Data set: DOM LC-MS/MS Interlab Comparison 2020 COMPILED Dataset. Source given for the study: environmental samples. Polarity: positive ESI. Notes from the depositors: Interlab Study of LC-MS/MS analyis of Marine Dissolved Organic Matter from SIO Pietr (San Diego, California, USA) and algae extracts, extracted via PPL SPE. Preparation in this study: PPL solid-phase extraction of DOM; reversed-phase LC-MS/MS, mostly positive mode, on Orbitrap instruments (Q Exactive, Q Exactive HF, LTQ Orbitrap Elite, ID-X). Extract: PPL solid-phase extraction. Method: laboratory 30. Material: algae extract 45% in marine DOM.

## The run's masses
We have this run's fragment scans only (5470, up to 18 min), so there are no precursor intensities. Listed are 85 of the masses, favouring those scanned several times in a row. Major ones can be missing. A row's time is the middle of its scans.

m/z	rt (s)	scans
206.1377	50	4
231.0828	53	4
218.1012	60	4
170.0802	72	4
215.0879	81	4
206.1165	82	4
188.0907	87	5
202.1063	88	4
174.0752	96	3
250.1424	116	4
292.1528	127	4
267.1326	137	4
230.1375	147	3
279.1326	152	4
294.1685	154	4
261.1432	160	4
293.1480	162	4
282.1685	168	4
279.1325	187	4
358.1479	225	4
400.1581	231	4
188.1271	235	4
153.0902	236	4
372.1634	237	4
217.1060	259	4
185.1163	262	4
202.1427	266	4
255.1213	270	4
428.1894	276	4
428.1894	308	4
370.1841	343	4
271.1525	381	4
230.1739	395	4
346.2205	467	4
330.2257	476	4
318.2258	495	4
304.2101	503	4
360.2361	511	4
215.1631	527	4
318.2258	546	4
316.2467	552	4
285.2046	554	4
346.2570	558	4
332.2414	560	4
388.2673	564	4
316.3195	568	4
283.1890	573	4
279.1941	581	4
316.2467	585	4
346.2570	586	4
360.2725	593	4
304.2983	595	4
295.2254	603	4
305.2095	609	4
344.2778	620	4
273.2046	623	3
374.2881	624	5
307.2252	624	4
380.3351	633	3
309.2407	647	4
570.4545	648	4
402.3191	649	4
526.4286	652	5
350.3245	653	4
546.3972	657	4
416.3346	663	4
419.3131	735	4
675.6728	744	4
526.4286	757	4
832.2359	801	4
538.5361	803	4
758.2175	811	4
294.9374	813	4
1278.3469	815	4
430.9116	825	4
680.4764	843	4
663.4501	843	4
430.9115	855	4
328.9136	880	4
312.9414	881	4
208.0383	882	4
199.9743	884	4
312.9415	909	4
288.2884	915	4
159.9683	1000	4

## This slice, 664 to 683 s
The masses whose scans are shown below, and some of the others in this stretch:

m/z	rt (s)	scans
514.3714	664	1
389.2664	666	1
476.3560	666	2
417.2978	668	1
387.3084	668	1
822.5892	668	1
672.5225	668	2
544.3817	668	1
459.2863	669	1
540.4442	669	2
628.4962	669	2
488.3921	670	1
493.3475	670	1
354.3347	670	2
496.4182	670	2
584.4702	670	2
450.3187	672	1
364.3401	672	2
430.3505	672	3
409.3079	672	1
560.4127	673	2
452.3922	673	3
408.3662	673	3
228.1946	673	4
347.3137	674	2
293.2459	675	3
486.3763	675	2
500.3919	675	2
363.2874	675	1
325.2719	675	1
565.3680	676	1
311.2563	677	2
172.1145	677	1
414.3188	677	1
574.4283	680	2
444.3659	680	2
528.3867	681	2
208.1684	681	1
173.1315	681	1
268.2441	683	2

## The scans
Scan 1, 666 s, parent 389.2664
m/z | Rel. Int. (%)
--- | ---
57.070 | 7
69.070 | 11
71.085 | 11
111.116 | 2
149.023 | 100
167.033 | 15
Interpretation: Composition C24H37O4+; not identified further. Estimated probability 1.00. Class: Benzene and substituted derivatives.
Annotated peaks: 167.033 C8H7O4+; 149.023 C8H5O3+; 71.085 C5H11+; 69.070 C5H9+; 57.070 C4H9+

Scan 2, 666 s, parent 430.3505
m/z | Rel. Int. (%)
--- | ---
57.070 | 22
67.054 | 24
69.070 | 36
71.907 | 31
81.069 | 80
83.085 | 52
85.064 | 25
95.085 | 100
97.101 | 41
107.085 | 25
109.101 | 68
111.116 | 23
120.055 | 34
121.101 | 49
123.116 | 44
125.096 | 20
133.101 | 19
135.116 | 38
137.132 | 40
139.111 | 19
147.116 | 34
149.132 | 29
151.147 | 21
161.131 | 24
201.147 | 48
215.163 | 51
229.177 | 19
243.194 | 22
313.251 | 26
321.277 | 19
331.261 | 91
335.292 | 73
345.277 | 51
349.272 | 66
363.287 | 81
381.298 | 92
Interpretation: Ion C24H48NO5+, likely [M+NH4]+ of C24H44O5; structure open. Estimated probability 0.95.
Annotated peaks: 381.298 C23H41O4+; 363.287 C23H39O3+; 349.272 C22H37O3+; 345.277 C23H37O2+; 335.292 C22H39O2+; 331.261 C22H35O2+; 321.277 C21H37O2+; 313.251 C22H33O+; 243.194 C14H27O3+ (loss of C10H21NO2); 215.163 C12H23O3+; 201.147 C11H21O3+; 161.131 C12H17+; 151.147 C11H19+; 149.132 C11H17+; 147.116 C11H15+; 139.111 C9H15O+; 137.132 C10H17+; 135.116 C10H15+; 133.101 C10H13+; 125.096 C8H13O+; 123.116 C9H15+; 121.101 C9H13+; 111.116 C8H15+; 109.101 C8H13+; 107.085 C8H11+; 97.101 C7H13+; 95.085 C7H11+; 85.064 C5H9O+; 83.085 C6H11+; 81.069 C6H9+; 69.070 C5H9+; 67.054 C5H7+; 57.070 C4H9+

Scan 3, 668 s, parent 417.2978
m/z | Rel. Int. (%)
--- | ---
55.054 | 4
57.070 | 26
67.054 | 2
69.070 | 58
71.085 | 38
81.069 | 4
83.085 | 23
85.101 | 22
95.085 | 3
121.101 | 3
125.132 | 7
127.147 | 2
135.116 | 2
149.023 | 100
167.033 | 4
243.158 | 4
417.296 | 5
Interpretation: Ion formula probably C26H41O4+. Estimated probability 0.57.
Annotated peaks: 417.296 precursor; 243.158 C13H23O4+ (loss of C13H18); 167.033 C8H7O4+; 149.023 C8H5O3+; 125.132 C9H17+; 85.101 C6H13+; 83.085 C6H11+; 71.085 C5H11+; 69.070 C5H9+; 57.070 C4H9+; 55.054 C4H7+

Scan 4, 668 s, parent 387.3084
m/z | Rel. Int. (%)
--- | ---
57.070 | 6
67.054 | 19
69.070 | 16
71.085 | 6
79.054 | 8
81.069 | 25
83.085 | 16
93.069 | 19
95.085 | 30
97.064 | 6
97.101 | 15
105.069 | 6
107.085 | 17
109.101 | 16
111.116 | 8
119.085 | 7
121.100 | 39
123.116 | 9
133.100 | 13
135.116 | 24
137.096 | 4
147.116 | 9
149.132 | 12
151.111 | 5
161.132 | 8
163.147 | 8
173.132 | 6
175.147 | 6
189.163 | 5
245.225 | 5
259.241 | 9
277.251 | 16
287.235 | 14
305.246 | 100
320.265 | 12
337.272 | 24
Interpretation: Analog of 13,14-dihydro Prostaglandin F1-alpha (CCCCCC(O)CCC1C(O)CC(O)C1CCCCCCC(=O)O); mass difference +28.0313, +C2H4. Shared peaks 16, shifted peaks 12. Ion C22H43O5+, neutral C22H42O5. The link is tentative.
Annotated peaks: 305.246 C20H33O2+; 287.235 C20H31O+; 189.163 C14H21+; 175.147 C13H19+; 173.132 C13H17+; 163.147 C12H19+; 161.132 C12H17+; 149.132 C11H17+; 147.116 C11H15+; 135.116 C10H15+; 133.100 C10H13+; 123.116 C9H15+; 121.100 C9H13+; 119.085 C9H11+; 111.116 C8H15+; 109.101 C8H13+; 107.085 C8H11+; 105.069 C8H9+; 97.101 C7H13+; 95.085 C7H11+; 93.069 C7H9+; 83.085 C6H11+; 81.069 C6H9+; 79.054 C6H7+; 69.070 C5H9+; 67.054 C5H7+

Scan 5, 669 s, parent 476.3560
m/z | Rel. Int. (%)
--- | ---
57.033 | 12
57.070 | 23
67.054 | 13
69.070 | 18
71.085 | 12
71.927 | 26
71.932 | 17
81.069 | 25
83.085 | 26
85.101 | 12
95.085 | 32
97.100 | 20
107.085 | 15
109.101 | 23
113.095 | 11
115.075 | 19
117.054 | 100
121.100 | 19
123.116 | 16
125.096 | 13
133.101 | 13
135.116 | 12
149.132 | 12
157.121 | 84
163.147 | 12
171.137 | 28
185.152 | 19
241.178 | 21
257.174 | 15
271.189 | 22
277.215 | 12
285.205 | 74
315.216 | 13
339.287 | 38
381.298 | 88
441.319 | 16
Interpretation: Ion C25H50NO7+, likely [M+NH4]+ of C25H46O7; structure open. Estimated probability 0.99.
Annotated peaks: 441.319 C25H45O6+ (loss of H2O + NH3); 381.298 C23H41O4+; 339.287 C21H39O3+ (loss of C4H11NO4); 285.205 C16H29O4+ (loss of C9H21NO3); 271.189 C15H27O4+; 257.174 C14H25O4+; 241.178 C14H25O3+; 185.152 C11H21O2+; 171.137 C10H19O2+; 163.147 C12H19+; 157.121 C9H17O2+; 149.132 C11H17+; 135.116 C10H15+; 133.101 C10H13+; 125.096 C8H13O+; 123.116 C9H15+; 121.100 C9H13+; 117.054 C5H9O3+; 115.075 C6H11O2+; 113.095 C7H13O+; 109.101 C8H13+; 107.085 C8H11+; 97.100 C7H13+; 95.085 C7H11+; 85.101 C6H13+; 83.085 C6H11+; 81.069 C6H9+; 71.085 C5H11+; 69.070 C5H9+; 67.054 C5H7+; 57.070 C4H9+; 57.033 C3H5O+

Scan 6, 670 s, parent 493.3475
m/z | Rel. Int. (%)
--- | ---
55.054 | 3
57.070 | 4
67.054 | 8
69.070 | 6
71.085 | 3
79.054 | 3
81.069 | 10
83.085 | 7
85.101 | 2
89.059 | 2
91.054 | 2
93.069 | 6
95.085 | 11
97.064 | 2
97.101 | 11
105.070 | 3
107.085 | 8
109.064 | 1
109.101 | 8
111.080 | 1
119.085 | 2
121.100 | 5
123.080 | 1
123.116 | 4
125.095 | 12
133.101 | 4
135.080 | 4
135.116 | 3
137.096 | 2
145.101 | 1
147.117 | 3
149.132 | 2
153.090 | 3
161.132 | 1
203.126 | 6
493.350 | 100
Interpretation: By mass alone: 161.132 C12H17+, 153.090 C9H13O2+, 145.101 C11H13+, 137.096 C9H13O+, 135.116 C10H15+, 135.080 C9H11O+, 133.101 C10H13+, 125.095 C8H13O+, 123.116 C9H15+, 123.080 C8H11O+, 121.100 C9H13+, 111.080 C7H11O+, 109.101 C8H13+, 109.064 C7H9O+, 107.085 C8H11+, 105.070 C8H9+, 97.101 C7H13+, 97.064 C6H9O+, 95.085 C7H11+, 93.069 C7H9+, 91.054 C7H7+, 89.059 C4H9O2+, 85.101 C6H13+, 83.085 C6H11+, 81.069 C6H9+, 79.054 C6H7+, 71.085 C5H11+, 69.070 C5H9+, 67.054 C5H7+, 57.070 C4H9+, 55.054 C4H7+. Commonly read as 89.059 (polyethylene glycol unit), though other structures fit. Ranked ion formulas (unconfirmed): C27H50NaO6+, score 0.13.

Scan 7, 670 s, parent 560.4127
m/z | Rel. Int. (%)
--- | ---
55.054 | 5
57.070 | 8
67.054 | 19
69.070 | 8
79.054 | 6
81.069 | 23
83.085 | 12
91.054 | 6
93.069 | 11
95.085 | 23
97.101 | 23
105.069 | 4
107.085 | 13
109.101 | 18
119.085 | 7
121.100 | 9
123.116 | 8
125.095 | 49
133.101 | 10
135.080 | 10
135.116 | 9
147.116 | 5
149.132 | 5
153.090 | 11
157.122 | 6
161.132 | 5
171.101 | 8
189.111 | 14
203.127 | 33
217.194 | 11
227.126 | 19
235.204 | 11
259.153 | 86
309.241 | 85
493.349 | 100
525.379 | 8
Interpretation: Ion C30H58NO8+, likely [M+NH4]+ of C30H54O8; structure open. Estimated probability 0.99.
Annotated peaks: 493.349 C29H49O6+; 309.241 C19H33O3+; 259.153 C13H23O5+; 235.204 C16H27O+; 227.126 C12H19O4+; 217.194 C16H25+; 203.127 C10H19O4+; 189.111 C9H17O4+; 171.101 C9H15O3+; 161.132 C12H17+; 157.122 C9H17O2+; 153.090 C9H13O2+; 149.132 C11H17+; 147.116 C11H15+; 135.116 C10H15+; 135.080 C9H11O+; 133.101 C10H13+; 125.095 C8H13O+; 123.116 C9H15+; 121.100 C9H13+; 119.085 C9H11+; 109.101 C8H13+; 107.085 C8H11+; 105.069 C8H9+; 97.101 C7H13+; 95.085 C7H11+; 93.069 C7H9+; 91.054 C7H7+; 83.085 C6H11+; 81.069 C6H9+; 79.054 C6H7+; 69.070 C5H9+; 67.054 C5H7+; 57.070 C4H9+; 55.054 C4H7+

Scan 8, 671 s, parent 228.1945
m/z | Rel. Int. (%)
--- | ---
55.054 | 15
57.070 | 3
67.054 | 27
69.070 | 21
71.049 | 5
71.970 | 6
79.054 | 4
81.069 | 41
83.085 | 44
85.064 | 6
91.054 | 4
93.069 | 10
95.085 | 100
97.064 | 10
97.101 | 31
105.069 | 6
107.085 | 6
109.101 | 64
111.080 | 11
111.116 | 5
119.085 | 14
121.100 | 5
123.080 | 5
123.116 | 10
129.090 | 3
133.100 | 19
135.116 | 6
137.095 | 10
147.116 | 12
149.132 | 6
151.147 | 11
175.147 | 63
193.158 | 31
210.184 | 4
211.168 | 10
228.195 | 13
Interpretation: Composition C13H26NO2+; not identified further. Estimated probability 1.00.
Annotated peaks: 228.195 precursor; 211.168 C13H23O2+ (loss of NH3); 193.158 C13H21O+ (loss of H2O + NH3); 175.147 C13H19+ (loss of 2 H2O + NH3); 151.147 C11H19+ (loss of C2H7NO2); 149.132 C11H17+; 147.116 C11H15+; 135.116 C10H15+; 133.100 C10H13+; 123.116 C9H15+ (loss of C4H11NO2); 123.080 C8H11O+; 121.100 C9H13+; 119.085 C9H11+; 111.116 C8H15+ (loss of C5H11NO2); 111.080 C7H11O+ (loss of C6H15NO); 109.101 C8H13+ (loss of C5H13NO2); 107.085 C8H11+; 105.069 C8H9+; 97.101 C7H13+ (loss of C6H13NO2); 97.064 C6H9O+ (loss of C7H17NO); 95.085 C7H11+ (loss of C6H15NO2); 93.069 C7H9+; 85.064 C5H9O+ (loss of C8H17NO); 83.085 C6H11+ (loss of C7H15NO2); 81.069 C6H9+ (loss of C7H17NO2); 79.054 C6H7+; 71.049 C4H7O+ (loss of C9H19NO); 69.070 C5H9+ (loss of C8H17NO2); 67.054 C5H7+ (loss of C8H19NO2); 55.054 C4H7+ (loss of C9H19NO2)

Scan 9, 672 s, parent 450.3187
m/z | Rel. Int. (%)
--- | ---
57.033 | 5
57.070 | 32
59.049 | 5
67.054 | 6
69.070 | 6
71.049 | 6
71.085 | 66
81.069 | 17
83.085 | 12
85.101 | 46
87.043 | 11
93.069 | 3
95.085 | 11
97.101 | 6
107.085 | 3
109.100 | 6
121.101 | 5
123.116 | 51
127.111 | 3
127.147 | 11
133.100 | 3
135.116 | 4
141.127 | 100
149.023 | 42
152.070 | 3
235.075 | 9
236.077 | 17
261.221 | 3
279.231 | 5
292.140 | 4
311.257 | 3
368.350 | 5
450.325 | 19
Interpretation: Composition C26H44NO5+; not identified further. Estimated probability 0.98.
Annotated peaks: 279.231 C18H31O2+ (loss of C8H13NO3); 149.023 C8H5O3+; 141.127 C9H17O+; 127.147 C9H19+; 123.116 C9H15+; 121.101 C9H13+; 109.100 C8H13+; 97.101 C7H13+; 95.085 C7H11+; 87.043 C4H7O2+; 85.101 C6H13+; 83.085 C6H11+; 81.069 C6H9+; 71.085 C5H11+; 71.049 C4H7O+; 69.070 C5H9+; 67.054 C5H7+; 59.049 C3H7O+; 57.070 C4H9+; 57.033 C3H5O+

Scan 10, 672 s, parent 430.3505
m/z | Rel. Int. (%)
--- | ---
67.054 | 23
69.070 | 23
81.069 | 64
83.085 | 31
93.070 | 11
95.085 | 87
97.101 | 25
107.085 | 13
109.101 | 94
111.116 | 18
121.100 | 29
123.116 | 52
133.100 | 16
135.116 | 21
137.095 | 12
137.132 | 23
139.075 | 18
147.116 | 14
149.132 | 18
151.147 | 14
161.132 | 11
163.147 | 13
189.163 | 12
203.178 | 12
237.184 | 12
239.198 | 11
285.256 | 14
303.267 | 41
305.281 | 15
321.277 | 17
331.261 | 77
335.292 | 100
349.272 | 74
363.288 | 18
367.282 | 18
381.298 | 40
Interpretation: Ion C24H48NO5+, likely [M+NH4]+ of C24H44O5; structure open. Estimated probability 0.97.
Annotated peaks: 381.298 C23H41O4+; 367.282 C22H39O4+; 363.288 C23H39O3+; 349.272 C22H37O3+; 335.292 C22H39O2+; 331.261 C22H35O2+; 321.277 C21H37O2+; 305.281 C21H37O+; 303.267 C21H35O+; 285.256 C21H33+; 203.178 C15H23+; 189.163 C14H21+; 163.147 C12H19+; 161.132 C12H17+; 151.147 C11H19+; 149.132 C11H17+; 147.116 C11H15+; 139.075 C8H11O2+; 137.132 C10H17+; 137.095 C9H13O+; 135.116 C10H15+; 133.100 C10H13+; 123.116 C9H15+; 121.100 C9H13+; 111.116 C8H15+; 109.101 C8H13+; 107.085 C8H11+; 97.101 C7H13+; 95.085 C7H11+; 93.070 C7H9+; 83.085 C6H11+; 81.069 C6H9+; 69.070 C5H9+; 67.054 C5H7+

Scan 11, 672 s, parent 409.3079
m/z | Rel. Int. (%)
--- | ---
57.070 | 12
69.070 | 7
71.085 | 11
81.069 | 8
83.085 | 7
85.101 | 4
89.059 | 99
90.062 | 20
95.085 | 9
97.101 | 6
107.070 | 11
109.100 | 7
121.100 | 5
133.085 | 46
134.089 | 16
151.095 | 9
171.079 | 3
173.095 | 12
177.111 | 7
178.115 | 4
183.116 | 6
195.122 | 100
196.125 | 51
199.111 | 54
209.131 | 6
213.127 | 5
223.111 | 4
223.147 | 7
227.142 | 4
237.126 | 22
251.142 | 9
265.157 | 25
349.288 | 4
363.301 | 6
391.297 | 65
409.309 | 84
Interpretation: Neutral losses: H2O to 391.297. By mass alone: 151.095 C6H15O4+, 133.085 C6H13O3+, 109.100 C8H13+, 107.070 C4H11O3+, 97.101 C7H13+, 95.085 C7H11+, 89.059 C4H9O2+, 83.085 C6H11+, 81.069 C6H9+, 71.085 C5H11+, 69.070 C5H9+, 57.070 C4H9+. Commonly read as 133.085 (polyethylene glycol unit), 89.059 (polyethylene glycol unit), though other structures fit.

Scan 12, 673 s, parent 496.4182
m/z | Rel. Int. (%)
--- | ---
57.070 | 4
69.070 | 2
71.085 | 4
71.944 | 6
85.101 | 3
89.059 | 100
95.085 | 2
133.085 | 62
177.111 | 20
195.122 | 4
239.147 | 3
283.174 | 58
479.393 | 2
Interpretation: Ion C26H58NO7+, likely [M+NH4]+ of C26H54O7; structure open. Estimated probability 0.91. Class: Organooxygen compounds.
Annotated peaks: 283.174 C12H27O7+; 71.085 C5H11+

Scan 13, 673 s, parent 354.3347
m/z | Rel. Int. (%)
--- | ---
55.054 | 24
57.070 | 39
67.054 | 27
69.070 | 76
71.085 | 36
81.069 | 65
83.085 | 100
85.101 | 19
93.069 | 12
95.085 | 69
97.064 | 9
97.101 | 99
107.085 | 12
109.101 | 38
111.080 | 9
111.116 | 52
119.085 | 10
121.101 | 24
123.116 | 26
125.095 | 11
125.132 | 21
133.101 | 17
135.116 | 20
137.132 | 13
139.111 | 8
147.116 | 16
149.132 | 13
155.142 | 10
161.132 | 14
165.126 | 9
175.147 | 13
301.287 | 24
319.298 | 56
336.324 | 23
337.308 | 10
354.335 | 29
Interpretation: Level 3: related to FA 22:1 amide, with +O (+15.9949 Da). 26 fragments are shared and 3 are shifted. So [M+H]+ of C22H43NO2. Probably an extra oxygen (hydroxylated or oxidized form); the site is not known. The link is tentative.
Annotated peaks: 354.335 precursor; 337.308 C22H41O2+ (loss of NH3); 319.298 C22H39O+ (loss of H2O + NH3); 165.126 C11H17O+; 149.132 C11H17+; 139.111 C9H15O+; 137.132 C10H17+; 135.116 C10H15+; 125.132 C9H17+; 125.095 C8H13O+; 123.116 C9H15+; 121.101 C9H13+; 111.116 C8H15+; 111.080 C7H11O+; 109.101 C8H13+; 107.085 C8H11+; 97.101 C7H13+; 97.064 C6H9O+; 95.085 C7H11+; 93.069 C7H9+; 85.101 C6H13+; 83.085 C6H11+; 81.069 C6H9+; 71.085 C5H11+; 69.070 C5H9+; 67.054 C5H7+; 57.070 C4H9+; 55.054 C4H7+

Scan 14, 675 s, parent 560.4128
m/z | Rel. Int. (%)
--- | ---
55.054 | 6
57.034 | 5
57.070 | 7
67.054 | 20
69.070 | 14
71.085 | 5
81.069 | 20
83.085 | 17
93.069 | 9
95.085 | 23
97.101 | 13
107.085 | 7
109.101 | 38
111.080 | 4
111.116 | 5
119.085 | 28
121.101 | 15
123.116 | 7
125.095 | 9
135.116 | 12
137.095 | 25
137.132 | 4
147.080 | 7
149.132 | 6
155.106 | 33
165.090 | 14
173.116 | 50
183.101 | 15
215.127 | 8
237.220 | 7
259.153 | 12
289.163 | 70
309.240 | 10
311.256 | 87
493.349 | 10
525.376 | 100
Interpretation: Ion C30H58NO8+, likely [M+NH4]+ of C30H54O8; structure open. Estimated probability 0.99.
Annotated peaks: 525.376 C30H53O7+ (loss of H2O + NH3); 493.349 C29H49O6+; 311.256 C19H35O3+; 309.240 C19H33O3+; 289.163 C14H25O6+; 259.153 C13H23O5+; 237.220 C16H29O+; 215.127 C11H19O4+; 183.101 C10H15O3+; 173.116 C9H17O3+; 165.090 C10H13O2+; 155.106 C9H15O2+; 149.132 C11H17+; 147.080 C10H11O+; 137.132 C10H17+; 137.095 C9H13O+; 135.116 C10H15+; 125.095 C8H13O+; 123.116 C9H15+; 121.101 C9H13+; 119.085 C9H11+; 111.116 C8H15+; 111.080 C7H11O+; 109.101 C8H13+; 107.085 C8H11+; 97.101 C7H13+; 95.085 C7H11+; 93.069 C7H9+; 83.085 C6H11+; 81.069 C6H9+; 71.085 C5H11+; 69.070 C5H9+; 67.054 C5H7+; 57.070 C4H9+; 57.034 C3H5O+; 55.054 C4H7+

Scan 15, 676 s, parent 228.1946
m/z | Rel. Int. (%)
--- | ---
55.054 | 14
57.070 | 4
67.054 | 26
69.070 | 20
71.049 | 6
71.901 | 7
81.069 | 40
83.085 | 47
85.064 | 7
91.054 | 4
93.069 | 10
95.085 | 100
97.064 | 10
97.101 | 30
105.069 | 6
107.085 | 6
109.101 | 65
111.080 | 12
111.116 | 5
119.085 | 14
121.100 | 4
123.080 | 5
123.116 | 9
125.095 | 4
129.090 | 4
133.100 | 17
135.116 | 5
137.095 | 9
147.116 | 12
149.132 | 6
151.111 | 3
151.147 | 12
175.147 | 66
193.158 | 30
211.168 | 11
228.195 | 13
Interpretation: Composition C13H26NO2+; not identified further. Estimated probability 1.00.
Annotated peaks: 228.195 precursor; 211.168 C13H23O2+ (loss of NH3); 193.158 C13H21O+ (loss of H2O + NH3); 175.147 C13H19+ (loss of 2 H2O + NH3); 151.147 C11H19+ (loss of C2H7NO2); 149.132 C11H17+; 147.116 C11H15+; 135.116 C10H15+; 133.100 C10H13+; 123.116 C9H15+ (loss of C4H11NO2); 123.080 C8H11O+; 121.100 C9H13+; 119.085 C9H11+; 111.116 C8H15+ (loss of C5H11NO2); 111.080 C7H11O+ (loss of C6H15NO); 109.101 C8H13+ (loss of C5H13NO2); 107.085 C8H11+; 105.069 C8H9+; 97.101 C7H13+ (loss of C6H13NO2); 97.064 C6H9O+ (loss of C7H17NO); 95.085 C7H11+ (loss of C6H15NO2); 93.069 C7H9+; 91.054 C7H7+; 85.064 C5H9O+ (loss of C8H17NO); 83.085 C6H11+ (loss of C7H15NO2); 81.069 C6H9+ (loss of C7H17NO2); 71.049 C4H7O+ (loss of C9H19NO); 69.070 C5H9+ (loss of C8H17NO2); 67.054 C5H7+ (loss of C8H19NO2); 55.054 C4H7+ (loss of C9H19NO2)

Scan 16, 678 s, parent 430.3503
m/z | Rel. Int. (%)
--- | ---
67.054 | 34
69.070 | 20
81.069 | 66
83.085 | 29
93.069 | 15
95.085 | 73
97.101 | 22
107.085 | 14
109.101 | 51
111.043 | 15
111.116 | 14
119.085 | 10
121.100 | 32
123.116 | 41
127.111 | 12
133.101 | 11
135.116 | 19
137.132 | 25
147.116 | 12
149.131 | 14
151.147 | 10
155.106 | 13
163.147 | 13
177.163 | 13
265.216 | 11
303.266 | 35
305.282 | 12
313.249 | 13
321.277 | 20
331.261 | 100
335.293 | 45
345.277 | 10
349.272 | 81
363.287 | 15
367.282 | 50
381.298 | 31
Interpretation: Ion C24H48NO5+, likely [M+NH4]+ of C24H44O5; structure open. Estimated probability 0.97.
Annotated peaks: 381.298 C23H41O4+; 367.282 C22H39O4+; 363.287 C23H39O3+; 349.272 C22H37O3+; 345.277 C23H37O2+; 335.293 C22H39O2+; 331.261 C22H35O2+; 321.277 C21H37O2+; 305.282 C21H37O+; 303.266 C21H35O+; 177.163 C13H21+; 163.147 C12H19+; 155.106 C9H15O2+; 151.147 C11H19+; 149.131 C11H17+; 147.116 C11H15+; 137.132 C10H17+; 135.116 C10H15+; 133.101 C10H13+; 127.111 C8H15O+; 123.116 C9H15+; 121.100 C9H13+; 119.085 C9H11+; 111.116 C8H15+; 111.043 C6H7O2+; 109.101 C8H13+; 107.085 C8H11+; 97.101 C7H13+; 95.085 C7H11+; 93.069 C7H9+; 83.085 C6H11+; 81.069 C6H9+; 69.070 C5H9+; 67.054 C5H7+

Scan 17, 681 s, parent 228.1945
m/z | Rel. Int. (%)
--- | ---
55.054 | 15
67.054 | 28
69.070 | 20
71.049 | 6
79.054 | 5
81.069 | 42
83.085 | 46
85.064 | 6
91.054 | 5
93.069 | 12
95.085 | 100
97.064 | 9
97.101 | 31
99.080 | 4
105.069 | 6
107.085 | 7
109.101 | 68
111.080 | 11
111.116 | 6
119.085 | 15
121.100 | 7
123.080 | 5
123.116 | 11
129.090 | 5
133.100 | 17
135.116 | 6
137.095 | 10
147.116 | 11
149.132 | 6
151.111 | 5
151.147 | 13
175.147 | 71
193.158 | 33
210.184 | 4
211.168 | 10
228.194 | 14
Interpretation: Composition C13H26NO2+; not identified further. Estimated probability 1.00. Class: Fatty Acyls.
Annotated peaks: 228.194 precursor; 211.168 C13H23O2+ (loss of NH3); 193.158 C13H21O+ (loss of H2O + NH3); 175.147 C13H19+ (loss of 2 H2O + NH3); 151.147 C11H19+ (loss of C2H7NO2); 151.111 C10H15O+; 149.132 C11H17+; 147.116 C11H15+; 135.116 C10H15+; 133.100 C10H13+; 129.090 C7H13O2+ (loss of C6H13N); 123.116 C9H15+ (loss of C4H11NO2); 123.080 C8H11O+; 121.100 C9H13+; 119.085 C9H11+; 111.116 C8H15+ (loss of C5H11NO2); 111.080 C7H11O+ (loss of C6H15NO); 109.101 C8H13+ (loss of C5H13NO2); 107.085 C8H11+; 105.069 C8H9+; 99.080 C6H11O+ (loss of C7H15NO); 97.101 C7H13+ (loss of C6H13NO2); 97.064 C6H9O+ (loss of C7H17NO); 95.085 C7H11+ (loss of C6H15NO2); 93.069 C7H9+; 91.054 C7H7+; 85.064 C5H9O+ (loss of C8H17NO); 83.085 C6H11+ (loss of C7H15NO2); 81.069 C6H9+ (loss of C7H17NO2); 79.054 C6H7+; 71.049 C4H7O+ (loss of C9H19NO); 69.070 C5H9+ (loss of C8H17NO2); 67.054 C5H7+ (loss of C8H19NO2); 55.054 C4H7+ (loss of C9H19NO2)

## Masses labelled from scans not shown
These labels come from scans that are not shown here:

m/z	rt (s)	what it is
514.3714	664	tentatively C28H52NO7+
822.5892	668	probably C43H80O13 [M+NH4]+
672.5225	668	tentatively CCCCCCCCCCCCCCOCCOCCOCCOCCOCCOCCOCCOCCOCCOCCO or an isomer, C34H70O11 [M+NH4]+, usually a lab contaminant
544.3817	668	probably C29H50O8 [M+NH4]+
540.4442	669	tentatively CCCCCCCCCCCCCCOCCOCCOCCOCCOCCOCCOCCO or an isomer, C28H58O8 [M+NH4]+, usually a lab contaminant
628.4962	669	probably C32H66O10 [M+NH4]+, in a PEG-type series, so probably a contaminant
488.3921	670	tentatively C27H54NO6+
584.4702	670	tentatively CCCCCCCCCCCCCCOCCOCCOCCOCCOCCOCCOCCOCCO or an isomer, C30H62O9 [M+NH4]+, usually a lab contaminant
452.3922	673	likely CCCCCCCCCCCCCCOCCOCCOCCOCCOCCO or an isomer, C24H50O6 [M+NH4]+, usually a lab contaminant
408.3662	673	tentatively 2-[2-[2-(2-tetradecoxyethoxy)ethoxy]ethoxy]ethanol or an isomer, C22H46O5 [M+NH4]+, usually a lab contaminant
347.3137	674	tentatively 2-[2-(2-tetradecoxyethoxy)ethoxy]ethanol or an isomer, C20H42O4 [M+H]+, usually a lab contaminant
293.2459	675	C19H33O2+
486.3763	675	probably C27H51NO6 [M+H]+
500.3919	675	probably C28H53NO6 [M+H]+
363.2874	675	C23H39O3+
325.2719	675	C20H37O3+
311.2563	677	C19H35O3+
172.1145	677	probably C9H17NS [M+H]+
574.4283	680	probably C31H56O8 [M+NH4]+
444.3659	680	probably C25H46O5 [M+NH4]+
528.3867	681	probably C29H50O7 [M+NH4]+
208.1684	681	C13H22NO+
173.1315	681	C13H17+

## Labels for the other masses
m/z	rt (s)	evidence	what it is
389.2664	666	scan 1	C24H37O4+
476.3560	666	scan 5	probably C25H46O7 [M+NH4]+, in a PEG-type series, so probably a contaminant
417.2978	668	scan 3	tentatively C26H41O4+
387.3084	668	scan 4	C22H43O5+
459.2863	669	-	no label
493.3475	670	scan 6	no label
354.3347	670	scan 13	probably C22H43NO2 [M+H]+
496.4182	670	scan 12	probably C26H54O7 [M+NH4]+, in a PEG-type series, so probably a contaminant
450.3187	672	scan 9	C26H44NO5+
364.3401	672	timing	probably [M+NH4]+ of the molecule that gives 347.3137 (tentatively 2-[2-(2-tetradecoxyethoxy)ethoxy]ethanol or an isomer), usually a lab contaminant
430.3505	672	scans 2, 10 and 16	probably C24H44O5 [M+NH4]+
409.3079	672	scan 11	no label
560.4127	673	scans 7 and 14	probably C30H54O8 [M+NH4]+
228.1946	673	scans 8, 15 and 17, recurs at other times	C13H26NO2+ (perhaps background, or a peak's tail)
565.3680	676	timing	probably [M+Na]+ of the molecule that gives 560.4127 (C30H54O8)
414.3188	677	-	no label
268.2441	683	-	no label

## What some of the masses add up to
- At 673 s, 2 masses probably come from one molecule, C30H54O8: 560.4127 [M+NH4]+ and 565.3680 [M+Na]+.
- At 674 s, 2 masses probably come from one molecule, tentatively 2-[2-(2-tetradecoxyethoxy)ethoxy]ethanol or an isomer (C20H42O4), usually a lab contaminant: 347.3137 [M+H]+ and 364.3401 [M+NH4]+.